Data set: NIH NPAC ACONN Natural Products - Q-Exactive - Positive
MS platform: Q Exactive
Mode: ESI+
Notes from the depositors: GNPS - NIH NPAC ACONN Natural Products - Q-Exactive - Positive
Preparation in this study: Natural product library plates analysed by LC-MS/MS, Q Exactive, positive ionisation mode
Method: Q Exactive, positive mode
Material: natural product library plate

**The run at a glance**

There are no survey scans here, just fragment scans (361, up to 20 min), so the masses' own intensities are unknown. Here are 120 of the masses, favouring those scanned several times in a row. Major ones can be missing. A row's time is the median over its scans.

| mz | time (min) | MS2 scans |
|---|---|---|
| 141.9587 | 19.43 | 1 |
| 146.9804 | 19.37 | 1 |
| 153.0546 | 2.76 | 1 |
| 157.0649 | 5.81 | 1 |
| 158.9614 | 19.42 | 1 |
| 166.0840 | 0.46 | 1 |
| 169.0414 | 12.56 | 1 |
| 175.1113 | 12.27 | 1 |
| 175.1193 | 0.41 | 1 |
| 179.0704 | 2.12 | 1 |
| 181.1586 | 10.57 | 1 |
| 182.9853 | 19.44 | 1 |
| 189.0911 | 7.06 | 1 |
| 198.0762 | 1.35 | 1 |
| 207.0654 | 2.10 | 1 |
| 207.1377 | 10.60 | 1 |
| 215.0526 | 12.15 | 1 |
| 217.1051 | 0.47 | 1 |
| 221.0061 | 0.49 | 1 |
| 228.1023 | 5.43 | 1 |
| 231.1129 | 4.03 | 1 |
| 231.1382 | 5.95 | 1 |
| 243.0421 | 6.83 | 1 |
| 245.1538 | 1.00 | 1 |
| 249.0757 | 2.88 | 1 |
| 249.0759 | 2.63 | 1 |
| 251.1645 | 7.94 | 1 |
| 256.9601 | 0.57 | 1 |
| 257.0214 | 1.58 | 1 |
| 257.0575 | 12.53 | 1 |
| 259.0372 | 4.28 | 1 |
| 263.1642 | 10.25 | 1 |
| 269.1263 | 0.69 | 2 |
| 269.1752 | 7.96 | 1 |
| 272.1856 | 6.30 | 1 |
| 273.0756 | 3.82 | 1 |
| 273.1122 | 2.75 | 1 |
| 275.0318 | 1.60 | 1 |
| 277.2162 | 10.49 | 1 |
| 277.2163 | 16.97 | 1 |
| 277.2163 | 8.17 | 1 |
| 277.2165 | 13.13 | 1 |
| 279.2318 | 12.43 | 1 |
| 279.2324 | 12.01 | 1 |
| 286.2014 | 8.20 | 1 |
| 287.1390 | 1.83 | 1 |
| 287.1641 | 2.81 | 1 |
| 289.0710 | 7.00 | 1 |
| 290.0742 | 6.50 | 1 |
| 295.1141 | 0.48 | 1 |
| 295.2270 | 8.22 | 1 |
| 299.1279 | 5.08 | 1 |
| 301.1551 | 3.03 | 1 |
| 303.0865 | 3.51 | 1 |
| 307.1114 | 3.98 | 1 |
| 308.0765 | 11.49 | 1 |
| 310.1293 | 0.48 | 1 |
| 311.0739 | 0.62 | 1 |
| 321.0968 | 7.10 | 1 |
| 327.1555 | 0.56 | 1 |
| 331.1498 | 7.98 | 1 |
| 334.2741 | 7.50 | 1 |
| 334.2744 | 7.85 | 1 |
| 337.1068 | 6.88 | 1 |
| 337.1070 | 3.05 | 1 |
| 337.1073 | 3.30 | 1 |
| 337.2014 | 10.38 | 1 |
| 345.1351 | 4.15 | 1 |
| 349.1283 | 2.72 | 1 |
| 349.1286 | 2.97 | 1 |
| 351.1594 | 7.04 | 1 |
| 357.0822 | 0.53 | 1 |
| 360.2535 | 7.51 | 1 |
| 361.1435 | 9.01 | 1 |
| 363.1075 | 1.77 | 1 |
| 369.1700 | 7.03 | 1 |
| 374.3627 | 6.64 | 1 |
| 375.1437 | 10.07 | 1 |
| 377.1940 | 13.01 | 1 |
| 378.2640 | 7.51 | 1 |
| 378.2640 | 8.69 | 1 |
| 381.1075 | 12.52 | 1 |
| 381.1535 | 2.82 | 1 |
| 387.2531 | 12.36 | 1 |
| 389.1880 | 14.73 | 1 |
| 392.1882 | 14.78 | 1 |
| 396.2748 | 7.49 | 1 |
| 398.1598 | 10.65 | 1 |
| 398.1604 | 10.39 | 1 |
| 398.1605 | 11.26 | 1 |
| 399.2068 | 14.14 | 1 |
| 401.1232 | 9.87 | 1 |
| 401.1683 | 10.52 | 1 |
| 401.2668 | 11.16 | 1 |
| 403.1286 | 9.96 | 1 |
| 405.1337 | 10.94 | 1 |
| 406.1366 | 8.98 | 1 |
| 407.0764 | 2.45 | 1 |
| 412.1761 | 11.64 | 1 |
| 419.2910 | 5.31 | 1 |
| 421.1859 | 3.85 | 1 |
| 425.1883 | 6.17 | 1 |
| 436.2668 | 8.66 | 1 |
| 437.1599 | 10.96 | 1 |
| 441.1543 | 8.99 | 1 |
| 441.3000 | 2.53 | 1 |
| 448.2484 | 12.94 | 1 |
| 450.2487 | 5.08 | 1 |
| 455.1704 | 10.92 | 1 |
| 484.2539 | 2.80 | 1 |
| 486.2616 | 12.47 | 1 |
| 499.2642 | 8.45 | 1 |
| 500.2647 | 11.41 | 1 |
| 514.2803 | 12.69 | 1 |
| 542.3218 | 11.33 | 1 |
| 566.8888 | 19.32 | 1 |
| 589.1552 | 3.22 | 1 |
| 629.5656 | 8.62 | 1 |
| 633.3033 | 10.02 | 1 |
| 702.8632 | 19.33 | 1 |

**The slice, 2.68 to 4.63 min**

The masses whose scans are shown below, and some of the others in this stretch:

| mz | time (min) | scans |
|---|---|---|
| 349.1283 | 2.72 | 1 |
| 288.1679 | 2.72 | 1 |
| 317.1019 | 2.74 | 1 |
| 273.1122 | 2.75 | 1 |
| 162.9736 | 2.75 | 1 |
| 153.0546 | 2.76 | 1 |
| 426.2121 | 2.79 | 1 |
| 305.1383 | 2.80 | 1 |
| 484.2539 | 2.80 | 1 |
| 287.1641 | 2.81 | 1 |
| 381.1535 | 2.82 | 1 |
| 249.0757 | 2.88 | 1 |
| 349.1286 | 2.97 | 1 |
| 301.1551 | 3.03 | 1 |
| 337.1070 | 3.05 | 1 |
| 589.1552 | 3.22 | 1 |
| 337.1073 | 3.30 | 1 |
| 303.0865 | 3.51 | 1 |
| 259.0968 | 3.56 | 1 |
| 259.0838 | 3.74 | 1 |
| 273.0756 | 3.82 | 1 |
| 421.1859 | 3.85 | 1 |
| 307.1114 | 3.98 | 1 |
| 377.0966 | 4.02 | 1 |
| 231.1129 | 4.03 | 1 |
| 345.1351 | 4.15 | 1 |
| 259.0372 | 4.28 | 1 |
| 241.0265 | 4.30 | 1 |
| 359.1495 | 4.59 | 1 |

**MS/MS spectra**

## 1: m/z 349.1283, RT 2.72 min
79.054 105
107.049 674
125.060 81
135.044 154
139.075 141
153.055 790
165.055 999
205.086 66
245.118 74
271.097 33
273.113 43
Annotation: The ion is C18H21O7+.
Peaks:
- 273.113 C16H17O4+ (loss of C2H4O3)
- 245.118 C15H17O3+ (loss of C3H4O4)
- 205.086 C12H13O3+ (loss of C6H8O4)
- 165.055 C9H9O3+ (loss of C9H12O4)
- 153.055 C8H9O3+ (loss of C10H12O4)
- 139.075 C8H11O2+
- 135.044 C8H7O2+
- 125.060 C7H9O2+
- 107.049 C7H7O+
- 79.054 C6H7+

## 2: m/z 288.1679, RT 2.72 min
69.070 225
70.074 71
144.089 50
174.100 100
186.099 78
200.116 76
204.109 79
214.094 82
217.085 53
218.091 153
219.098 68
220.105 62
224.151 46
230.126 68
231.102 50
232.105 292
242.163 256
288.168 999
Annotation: Mass differences fit CH2O2 to 242.163, C4H8 to 232.105, CH2O2 + H2O to 224.151, C5H8 to 220.105. Small ions: 69.070 C5H9+. No confident formula. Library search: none.

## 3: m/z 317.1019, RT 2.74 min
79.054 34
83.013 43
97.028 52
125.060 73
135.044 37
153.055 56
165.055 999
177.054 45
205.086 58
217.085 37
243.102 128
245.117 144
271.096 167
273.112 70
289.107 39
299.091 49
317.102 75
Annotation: The ion is C17H17O6+.
Peaks:
- 317.102 C17H17O6+ precursor
- 299.091 C17H15O5+ (loss of H2O)
- 273.112 C16H17O4+ (loss of CO2)
- 271.096 C16H15O4+ (loss of CH2O2)
- 245.117 C15H17O3+ (loss of C2O3)
- 243.102 C15H15O3+ (loss of C2H2O3)
- 205.086 C12H13O3+ (loss of C5H4O3)
- 177.054 C10H9O3+ (loss of C7H8O3)
- 165.055 C9H9O3+ (loss of C8H8O3)
- 153.055 C8H9O3+ (loss of C9H8O3)
- 125.060 C7H9O2+ (loss of C10H8O4)
- 97.028 C5H5O2+
- 83.013 C4H3O2+

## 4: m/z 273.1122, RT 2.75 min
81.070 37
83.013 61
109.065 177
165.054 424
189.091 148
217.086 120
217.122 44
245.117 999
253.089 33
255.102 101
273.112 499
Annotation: The ion is C16H17O4+.
Peaks:
- 273.112 C16H17O4+ precursor
- 255.102 C16H15O3+ (loss of H2O)
- 245.117 C15H17O3+ (loss of CO)
- 217.122 C14H17O2+ (loss of C2O2)
- 217.086 C13H13O3+ (loss of C3H4O)
- 189.091 C12H13O2+ (loss of C4H4O2)
- 165.054 C9H9O3+ (loss of C7H8O)
- 109.065 C7H9O+ (loss of C9H8O3)
- 83.013 C4H3O2+ (loss of C12H14O2)

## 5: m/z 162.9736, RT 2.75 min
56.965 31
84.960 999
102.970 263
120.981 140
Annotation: Probably not a sample metabolite as such: calcium adduct ion, CaC3H7O3S+.

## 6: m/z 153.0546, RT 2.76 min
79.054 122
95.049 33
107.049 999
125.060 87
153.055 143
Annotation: The ion is C8H9O3+.
Peaks:
- 153.055 C8H9O3+ precursor
- 125.060 C7H9O2+ (loss of CO)
- 107.049 C7H7O+ (loss of CH2O2)
- 79.054 C6H7+ (loss of C2H2O3)

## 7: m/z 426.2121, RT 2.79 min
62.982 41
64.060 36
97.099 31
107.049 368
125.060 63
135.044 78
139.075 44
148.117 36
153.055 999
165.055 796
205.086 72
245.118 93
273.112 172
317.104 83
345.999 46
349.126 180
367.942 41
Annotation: Ion C21H32NO8+, likely [M+NH4]+ of C21H28O8; structure open.
Peaks:
- 245.118 C15H17O3+ (loss of C6H15NO5)
- 205.086 C12H13O3+
- 165.055 C9H9O3+
- 153.055 C8H9O3+
- 139.075 C8H11O2+
- 135.044 C8H7O2+
- 125.060 C7H9O2+
- 107.049 C7H7O+

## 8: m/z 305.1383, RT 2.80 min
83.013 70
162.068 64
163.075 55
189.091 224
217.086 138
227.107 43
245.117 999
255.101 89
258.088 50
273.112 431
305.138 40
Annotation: Ion C17H21O5+, likely [M+H]+ of C17H20O5; structure open.
Peaks:
- 305.138 C17H21O5+ precursor
- 273.112 C16H17O4+ (loss of CH4O)
- 255.101 C16H15O3+
- 245.117 C15H17O3+ (loss of C2H4O2)
- 227.107 C15H15O2+ (loss of C2H6O3)
- 217.086 C13H13O3+ (loss of C4H8O2)
- 189.091 C12H13O2+ (loss of C5H8O3)
- 163.075 C10H11O2+ (loss of C7H10O3)
- 83.013 C4H3O2+

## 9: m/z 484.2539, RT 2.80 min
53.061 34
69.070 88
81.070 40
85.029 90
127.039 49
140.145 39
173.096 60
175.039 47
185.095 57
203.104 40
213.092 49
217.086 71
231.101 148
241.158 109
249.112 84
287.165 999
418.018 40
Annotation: Level 3: C24H34O9 | [M+NH4]+ | CC(C)=CCc1cc(OC2OC(CO)C(O)C(O)C2O)cc(CC=C(C)C)c1C(O)C(=O)O or isomer. (Organooxygen compounds).
Peaks:
- 287.165 C18H23O3+ (loss of C6H15NO6)
- 249.112 C14H17O4+
- 241.158 C17H21O+
- 231.101 C14H15O3+
- 217.086 C13H13O3+
- 213.092 C14H13O2+
- 185.095 C13H13O+
- 175.039 C10H7O3+
- 173.096 C12H13O+
- 85.029 C4H5O2+
- 81.070 C6H9+
- 69.070 C5H9+

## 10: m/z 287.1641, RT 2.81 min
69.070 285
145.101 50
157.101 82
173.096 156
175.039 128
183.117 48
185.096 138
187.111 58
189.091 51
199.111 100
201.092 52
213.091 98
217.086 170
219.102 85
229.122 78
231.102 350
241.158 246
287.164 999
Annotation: The ion is C18H23O3+.
Peaks:
- 287.164 C18H23O3+ precursor
- 241.158 C17H21O+ (loss of CH2O2)
- 231.102 C14H15O3+ (loss of C4H8)
- 229.122 C15H17O2+ (loss of C3H6O)
- 219.102 C13H15O3+ (loss of C5H8)
- 217.086 C13H13O3+ (loss of C5H10)
- 213.091 C14H13O2+ (loss of C4H10O)
- 201.092 C13H13O2+ (loss of C5H10O)
- 199.111 C14H15O+ (loss of C4H8O2)
- 189.091 C12H13O2+ (loss of C6H10O)
- 187.111 C13H15O+ (loss of C5H8O2)
- 185.096 C13H13O+ (loss of C5H10O2)
- 183.117 C14H15+ (loss of C4H8O3)
- 175.039 C10H7O3+ (loss of C8H16)
- 173.096 C12H13O+ (loss of C6H10O2)
- 157.101 C12H13+ (loss of C6H10O3)
- 145.101 C11H13+ (loss of C7H10O3)
- 69.070 C5H9+

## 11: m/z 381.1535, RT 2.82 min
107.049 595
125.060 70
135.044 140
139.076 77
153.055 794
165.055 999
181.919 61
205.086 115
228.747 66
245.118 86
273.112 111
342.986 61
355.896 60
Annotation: [M+H]+ of C19H24O8; best candidate, uncertain: COC(=O)c1c(C)cc(OC2=C(C)C(=O)C(O)C(C)(OC)C2O)c(C)c1O. Likely class: Benzene and substituted derivatives.
Peaks:
- 273.112 C16H17O4+ (loss of C3H8O4)
- 245.118 C15H17O3+ (loss of C4H8O5)
- 205.086 C12H13O3+ (loss of C7H12O5)
- 165.055 C9H9O3+
- 153.055 C8H9O3+
- 139.076 C8H11O2+
- 135.044 C8H7O2+
- 125.060 C7H9O2+
- 107.049 C7H7O+
Structure candidates for C19H24O8 [M+H]+, most likely first:
- COC(=O)c1c(C)cc(OC2=C(C)C(=O)C(O)C(C)(OC)C2O)c(C)c1O (0.68)
- COC(=O)c1c(C)cc(O)c(C)c1OC1C(=O)C(C)=C(O)C(O)C1(C)OC (0.24)
- something else (0.08)

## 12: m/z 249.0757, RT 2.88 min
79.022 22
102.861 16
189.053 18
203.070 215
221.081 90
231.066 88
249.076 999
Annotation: Ion C13H13O5+, likely [M+H]+ of C13H12O5; structure open.
Peaks:
- 249.076 C13H13O5+ precursor
- 231.066 C13H11O4+ (loss of H2O)
- 221.081 C12H13O4+ (loss of CO)
- 203.070 C12H11O3+ (loss of CH2O2)

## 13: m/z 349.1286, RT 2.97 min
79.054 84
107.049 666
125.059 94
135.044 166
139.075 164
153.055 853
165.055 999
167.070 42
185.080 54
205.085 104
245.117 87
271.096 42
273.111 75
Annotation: The ion is C18H21O7+.
Peaks:
- 273.111 C16H17O4+ (loss of C2H4O3)
- 271.096 C16H15O4+ (loss of C2H6O3)
- 245.117 C15H17O3+ (loss of C3H4O4)
- 205.085 C12H13O3+ (loss of C6H8O4)
- 185.080 C9H13O4+ (loss of C9H8O3)
- 167.070 C9H11O3+ (loss of C9H10O4)
- 165.055 C9H9O3+ (loss of C9H12O4)
- 153.055 C8H9O3+ (loss of C10H12O4)
- 139.075 C8H11O2+
- 135.044 C8H7O2+
- 125.059 C7H9O2+
- 107.049 C7H7O+
- 79.054 C6H7+

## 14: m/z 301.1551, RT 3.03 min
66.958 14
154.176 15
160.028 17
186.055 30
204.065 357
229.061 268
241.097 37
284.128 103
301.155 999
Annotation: Ion formula probably C17H21N2O3+.
Peaks:
- 301.155 C17H21N2O3+ precursor
- 284.128 C17H18NO3+ (loss of NH3)
- 241.097 C14H13N2O2+ (loss of C3H8O)
- 229.061 C12H9N2O3+ (loss of C5H12)
- 204.065 C11H10NO3+ (loss of C6H11N)
- 186.055 C11H8NO2+ (loss of C6H13NO)

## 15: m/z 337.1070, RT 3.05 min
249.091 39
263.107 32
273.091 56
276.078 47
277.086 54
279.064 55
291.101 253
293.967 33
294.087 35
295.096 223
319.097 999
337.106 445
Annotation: Putatively 3-hydroxy-8-methoxy-3-methyl-2,4-dihydrobenzo[a]anthracene-1,7,12-trione (C20H16O5, [M+H]+): COc1cccc2c1C(=O)c1ccc3c(c1C2=O)C(=O)CC(C)(O)C3. (Phenylpropanoids and polyketides > Angucyclines).
Peaks:
- 337.106 C20H17O5+ precursor
- 319.097 C20H15O4+ (loss of H2O)
- 295.096 C18H15O4+ (loss of C2H2O)
- 291.101 C19H15O3+ (loss of CH2O2)
- 279.064 C17H11O4+ (loss of C3H6O)
- 277.086 C18H13O3+ (loss of C2H4O2)
- 273.091 C19H13O2+ (loss of CH2O2 + H2O)
- 263.107 C18H15O2+ (loss of C2H2O3)
- 249.091 C17H13O2+ (loss of C3H4O3)

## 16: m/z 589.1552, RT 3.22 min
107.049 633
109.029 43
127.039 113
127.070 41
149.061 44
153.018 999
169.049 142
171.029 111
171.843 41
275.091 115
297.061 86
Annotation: C28H28O14, [M+H]+, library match (level 2). SMILES O=C(OCC1OC(Oc2cc(O)c(C(=O)CCc3ccc(O)cc3)c(O)c2)C(O)C(O)C1O)c1cc(O)c(O)c(O)c1 No standard was run, so an isomer is possible. Belongs to Flavonoids.
Peaks:
- 297.061 C13H13O8+
- 171.029 C7H7O5+
- 169.049 C8H9O4+
- 153.018 C7H5O4+
- 127.039 C6H7O3+
- 109.029 C6H5O2+
- 107.049 C7H7O+

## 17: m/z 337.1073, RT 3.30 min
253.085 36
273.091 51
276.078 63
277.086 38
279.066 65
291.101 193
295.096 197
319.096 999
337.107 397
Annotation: Level 2: 3-hydroxy-8-methoxy-3-methyl-2,4-dihydrobenzo[a]anthracene-1,7,12-trione | C20H16O5 | [M+H]+ | COc1cccc2c1C(=O)c1ccc3c(c1C2=O)C(=O)CC(C)(O)C3. Compound class: Phenylpropanoids and polyketides > Angucyclines.
Peaks:
- 337.107 C20H17O5+ precursor
- 319.096 C20H15O4+ (loss of H2O)
- 295.096 C18H15O4+ (loss of C2H2O)
- 291.101 C19H15O3+ (loss of CH2O2)
- 279.066 C17H11O4+ (loss of C3H6O)
- 277.086 C18H13O3+ (loss of C2H4O2)
- 273.091 C19H13O2+ (loss of CH2O2 + H2O)
- 253.085 C16H13O3+ (loss of C4H4O2)

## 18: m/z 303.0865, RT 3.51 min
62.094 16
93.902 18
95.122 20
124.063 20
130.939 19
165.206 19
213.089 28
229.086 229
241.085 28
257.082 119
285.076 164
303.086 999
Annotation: Ion C16H15O6+, likely [M+H]+ of C16H14O6; structure open.
Peaks:
- 303.086 C16H15O6+ precursor
- 285.076 C16H13O5+ (loss of H2O)
- 257.082 C15H13O4+ (loss of CH2O2)
- 229.086 C14H13O3+ (loss of C2H2O3)

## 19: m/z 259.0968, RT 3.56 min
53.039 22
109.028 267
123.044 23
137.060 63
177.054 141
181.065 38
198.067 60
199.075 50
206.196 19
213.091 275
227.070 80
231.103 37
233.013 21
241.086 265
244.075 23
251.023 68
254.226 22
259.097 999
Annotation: Ion C15H15O4+, likely [M+H]+ of C15H14O4; structure open.
Peaks:
- 259.097 C15H15O4+ precursor
- 241.086 C15H13O3+ (loss of H2O)
- 231.103 C14H15O3+ (loss of CO)
- 227.070 C14H11O3+ (loss of CH4O)
- 213.091 C14H13O2+ (loss of CH2O2)
- 199.075 C13H11O2+ (loss of C2H4O2)
- 198.067 C13H10O2+•
- 181.065 C13H9O+ (loss of C2H6O3)
- 177.054 C10H9O3+ (loss of C5H6O)
- 137.060 C8H9O2+ (loss of C7H6O2)
- 123.044 C7H7O2+ (loss of C8H8O2)
- 109.028 C6H5O2+ (loss of C9H10O2)
- 53.039 C4H5+

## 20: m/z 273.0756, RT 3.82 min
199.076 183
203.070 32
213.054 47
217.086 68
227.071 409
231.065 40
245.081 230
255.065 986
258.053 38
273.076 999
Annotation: Ion C15H13O5+, likely [M+H]+ of C15H12O5; structure open.
Peaks:
- 273.076 C15H13O5+ precursor
- 255.065 C15H11O4+ (loss of H2O)
- 245.081 C14H13O4+ (loss of CO)
- 231.065 C13H11O4+ (loss of C2H2O)
- 227.071 C14H11O3+ (loss of CH2O2)
- 217.086 C13H13O3+ (loss of C2O2)
- 213.054 C13H9O3+ (loss of C2H4O2)
- 199.076 C13H11O2+ (loss of C2H2O3)
Structure candidates for C15H12O5 [M+H]+, most likely first:
- Toralactone, COc1cc(O)c2c(O)c3c(=O)oc(C)cc3cc2c1 (0.09)
- CC1=Cc2cc3c(c(O)c2C(C)O1)C(=O)C=C(O)C3=O (0.04)
- alternariol monomethyl ether, COc1cc(O)c2c(=O)oc3cc(O)cc(C)c3c2c1 (0.03)
- something else (0.84)

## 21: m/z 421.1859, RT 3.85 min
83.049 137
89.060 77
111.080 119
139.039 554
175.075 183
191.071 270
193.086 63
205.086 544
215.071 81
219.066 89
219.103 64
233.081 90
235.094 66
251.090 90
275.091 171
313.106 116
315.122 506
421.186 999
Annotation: Ion C22H29O8+, likely [M+H]+ of C22H28O8; structure open. Likely class: Furofurans.
Peaks:
- 421.186 C22H29O8+ precursor
- 315.122 C18H19O5+ (loss of C4H10O3)
- 275.091 C15H15O5+ (loss of C7H14O3)
- 233.081 C13H13O4+ (loss of C9H16O4)
- 219.066 C12H11O4+
- 215.071 C13H11O3+
- 205.086 C12H13O3+
- 193.086 C11H13O3+
- 191.071 C11H11O3+
- 175.075 C11H11O2+
- 139.039 C7H7O3+
- 111.080 C7H11O+
- 89.060 C4H9O2+
- 83.049 C5H7O+

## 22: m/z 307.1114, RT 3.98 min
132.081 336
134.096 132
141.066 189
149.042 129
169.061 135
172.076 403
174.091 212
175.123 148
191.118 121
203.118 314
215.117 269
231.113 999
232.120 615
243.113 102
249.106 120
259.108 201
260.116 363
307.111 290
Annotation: Ion C15H19N2O3S+, likely [M+H]+ of C15H18N2O3S; structure open.
Peaks:
- 307.111 C15H19N2O3S+ precursor
- 260.116 C14H16N2O3+•
- 259.108 C14H15N2O3+ (loss of CH4S)
- 249.106 C13H17N2OS+ (loss of C2H2O2)
- 243.113 C14H15N2O2+ (loss of CH4OS)
- 232.120 C13H16N2O2+•
- 231.113 C13H15N2O2+ (loss of C2H4OS)
- 215.117 C13H15N2O+ (loss of C2H4O2S)
- 203.118 C12H15N2O+ (loss of C3H4O2S)
- 191.118 C11H15N2O+ (loss of C4H4O2S)
- 175.123 C11H15N2+ (loss of C4H4O3S)
- 174.091 C11H12NO+ (loss of C4H7NO2S)
- 172.076 C11H10NO+ (loss of C4H9NO2S)
- 169.061 C7H9N2O3+ (loss of C8H10S)
- 149.042 C9H9S+ (loss of C6H10N2O3)
- 141.066 C6H9N2O2+ (loss of C9H10OS)
- 134.096 C9H12N+ (loss of C6H7NO3S)
- 132.081 C9H10N+ (loss of C6H9NO3S)
Structure candidates for C15H18N2O3S [M+H]+, most likely first:
- CSC1(CO)C(=O)N(C)C(=Cc2ccccc2)C(=O)N1C (0.46)
- something else (0.54)

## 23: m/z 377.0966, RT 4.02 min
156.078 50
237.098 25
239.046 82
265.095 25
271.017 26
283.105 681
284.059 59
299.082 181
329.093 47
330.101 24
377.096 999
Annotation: Likely Gliovictin, CSC1(CO)C(=O)N(C)C(Cc2ccccc2)(SC)C(=O)N1C or a close isomer (C16H22N2O3S2, [M+Na]+). Likely class: Carboxylic acids and derivatives.
Peaks:
- 377.096 C16H22N2NaO3S2+ precursor
- 329.093 C15H18N2NaO3S+ (loss of CH4S)
- 299.082 C14H16N2NaO2S+ (loss of C2H6OS)
- 283.105 C14H16N2NaO3+ (loss of C2H6S2)
- 239.046 C8H12N2NaO3S+ (loss of C8H10S)
- 156.078 C9H11NNa+

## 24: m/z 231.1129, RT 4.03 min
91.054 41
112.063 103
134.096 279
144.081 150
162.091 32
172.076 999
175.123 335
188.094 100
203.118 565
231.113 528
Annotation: The ion is C13H15N2O2+.
Peaks:
- 231.113 C13H15N2O2+ precursor
- 203.118 C12H15N2O+ (loss of CO)
- 188.094 C11H12N2O+•
- 175.123 C11H15N2+ (loss of C2O2)
- 172.076 C11H10NO+ (loss of C2H5NO)
- 144.081 C10H10N+ (loss of C3H5NO2)
- 134.096 C9H12N+ (loss of C4H3NO2)
- 91.054 C7H7+ (loss of C6H8N2O2)

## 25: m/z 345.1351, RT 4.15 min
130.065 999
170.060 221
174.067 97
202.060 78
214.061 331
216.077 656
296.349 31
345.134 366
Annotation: Neutral formula C20H16N4O2 ([M+H]+); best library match Glyantrypine, SMILES O=C1NCc2nc3ccccc3c(=O)n2C1Cc1c[nH]c2ccccc12. Belongs to Organoheterocyclic compounds / Diazanaphthalenes.
Peaks:
- 345.134 C20H17N4O2+ precursor
- 216.077 C11H10N3O2+ (loss of C9H7N)
- 214.061 C11H8N3O2+ (loss of C9H9N)
- 202.060 C10H8N3O2+ (loss of C10H9N)
- 174.067 C9H8N3O+ (loss of C11H9NO)
- 170.060 C11H8NO+ (loss of C9H9N3O)
- 130.065 C9H8N+ indolylmethyl (quinolinium)

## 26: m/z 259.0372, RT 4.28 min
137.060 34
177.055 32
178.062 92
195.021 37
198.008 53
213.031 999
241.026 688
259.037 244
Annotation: Ion C11H12ClO5+, likely [M+H]+ of C11H11ClO5; structure open. Likely class: Benzopyrans.
Peaks:
- 259.037 C11H12ClO5+ precursor
- 241.026 C11H10ClO4+ (loss of H2O)
- 213.031 C10H10ClO3+ (loss of CH2O2)
Structure candidates for C11H11ClO5 [M+H]+, most likely first:
- COc1cc2c(c(O)c1Cl)C(=O)OC(C)C2O (0.06)
- 5-chloro-4-hydroxy-6-methoxymellein, COc1cc(O)c2c(c1Cl)C(O)C(C)OC2=O (0.05)
- something else (0.89)

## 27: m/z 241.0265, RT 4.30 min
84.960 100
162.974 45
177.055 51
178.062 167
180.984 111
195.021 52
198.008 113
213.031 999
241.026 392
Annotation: Comes out with scan 26, and the two masses fit one molecule, C11H11ClO5, as [M+H]+ there and [M+H-H2O]+ here. The ion is then C11H10ClO4+.
Peaks:
- 241.026 C11H10ClO4+ precursor
- 213.031 C10H10ClO3+ (loss of CO)
- 198.008 C9H7ClO3+•
- 195.021 C10H8ClO2+ (loss of CH2O2)
- 178.062 C10H10O3+•
- 177.055 C10H9O3+ (loss of CHClO)

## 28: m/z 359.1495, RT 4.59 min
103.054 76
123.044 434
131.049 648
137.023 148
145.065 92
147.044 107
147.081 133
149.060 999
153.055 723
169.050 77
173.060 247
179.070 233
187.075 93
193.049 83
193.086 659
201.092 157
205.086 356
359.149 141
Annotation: The ion is C20H23O6+.
Peaks:
- 359.149 C20H23O6+ precursor
- 205.086 C12H13O3+ (loss of C8H10O3)
- 201.092 C13H13O2+ (loss of C7H10O4)
- 193.086 C11H13O3+ (loss of C9H10O3)
- 193.049 C10H9O4+ (loss of C10H14O2)
- 187.075 C12H11O2+ (loss of C8H12O4)
- 179.070 C10H11O3+ (loss of C10H12O3)
- 173.060 C11H9O2+ (loss of C9H14O4)
- 169.050 C8H9O4+ (loss of C12H14O2)
- 153.055 C8H9O3+
- 149.060 C9H9O2+
- 147.081 C10H11O+
- 147.044 C9H7O2+
- 145.065 C10H9O+
- 137.023 C7H5O3+
- 131.049 C9H7O+
- 123.044 C7H7O2+
- 103.054 C8H7+

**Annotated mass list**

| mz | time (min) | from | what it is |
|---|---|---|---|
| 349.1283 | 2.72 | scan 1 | C18H21O7+ |
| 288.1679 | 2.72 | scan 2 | unassigned |
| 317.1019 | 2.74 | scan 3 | C17H17O6+ |
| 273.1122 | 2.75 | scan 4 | C16H17O4+ |
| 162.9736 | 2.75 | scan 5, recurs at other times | probably a calcium adduct ion (perhaps background, or a peak's tail) |
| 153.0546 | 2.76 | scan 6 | C8H9O3+ |
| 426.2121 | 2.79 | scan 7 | probably C21H28O8 [M+NH4]+ |
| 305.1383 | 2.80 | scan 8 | probably C17H20O5 [M+H]+ |
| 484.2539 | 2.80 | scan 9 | tentatively CC(C)=CCc1cc(OC2OC(CO)C(O)C(O)C2O)cc(CC=C(C)C)c1C(O)C(=O)O or an isomer, C24H34O9 [M+NH4]+ |
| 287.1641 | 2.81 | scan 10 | C18H23O3+ |
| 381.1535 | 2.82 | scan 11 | tentatively COC(=O)c1c(C)cc(OC2=C(C)C(=O)C(O)C(C)(OC)C2O)c(C)c1O, C19H24O8 [M+H]+ |
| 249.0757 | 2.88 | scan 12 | probably C13H12O5 [M+H]+ |
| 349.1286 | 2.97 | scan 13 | C18H21O7+ |
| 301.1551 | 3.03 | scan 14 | tentatively C17H21N2O3+ |
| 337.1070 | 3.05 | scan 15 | putatively 3-hydroxy-8-methoxy-3-methyl-2,4-dihydrobenzo[a]anthracene-1,7,12-trione, C20H16O5 [M+H]+ |
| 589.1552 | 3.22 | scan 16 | putatively O=C(OCC1OC(Oc2cc(O)c(C(=O)CCc3ccc(O)cc3)c(O)c2)C(O)C(O)C1O)c1cc(O)c(O)c(O)c1 or an isomer, C28H28O14 [M+H]+ |
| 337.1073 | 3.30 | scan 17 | putatively 3-hydroxy-8-methoxy-3-methyl-2,4-dihydrobenzo[a]anthracene-1,7,12-trione, C20H16O5 [M+H]+ |
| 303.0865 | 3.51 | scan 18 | probably C16H14O6 [M+H]+ |
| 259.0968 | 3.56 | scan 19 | probably C15H14O4 [M+H]+ |
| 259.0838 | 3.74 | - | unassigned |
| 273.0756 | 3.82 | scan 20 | probably C15H12O5 [M+H]+ |
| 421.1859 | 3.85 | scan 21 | probably C22H28O8 [M+H]+ |
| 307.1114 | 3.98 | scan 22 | probably C15H18N2O3S [M+H]+ |
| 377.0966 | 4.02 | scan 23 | likely Gliovictin or an isomer, C16H22N2O3S2 [M+Na]+ |
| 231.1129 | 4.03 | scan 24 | C13H15N2O2+ |
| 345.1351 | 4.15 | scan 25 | putatively Glyantrypine, C20H16N4O2 [M+H]+ |
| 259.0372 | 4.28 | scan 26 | probably C11H11ClO5 [M+H]+ |
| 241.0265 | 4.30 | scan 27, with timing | probably [M+H-H2O]+ of the molecule that gives 259.0372 (C11H11ClO5) |
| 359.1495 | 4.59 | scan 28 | C20H23O6+ |

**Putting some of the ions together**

- At 4.28 min, 2 masses probably come from one molecule, C11H11ClO5: 259.0372 [M+H]+ and 241.0265 [M+H-H2O]+.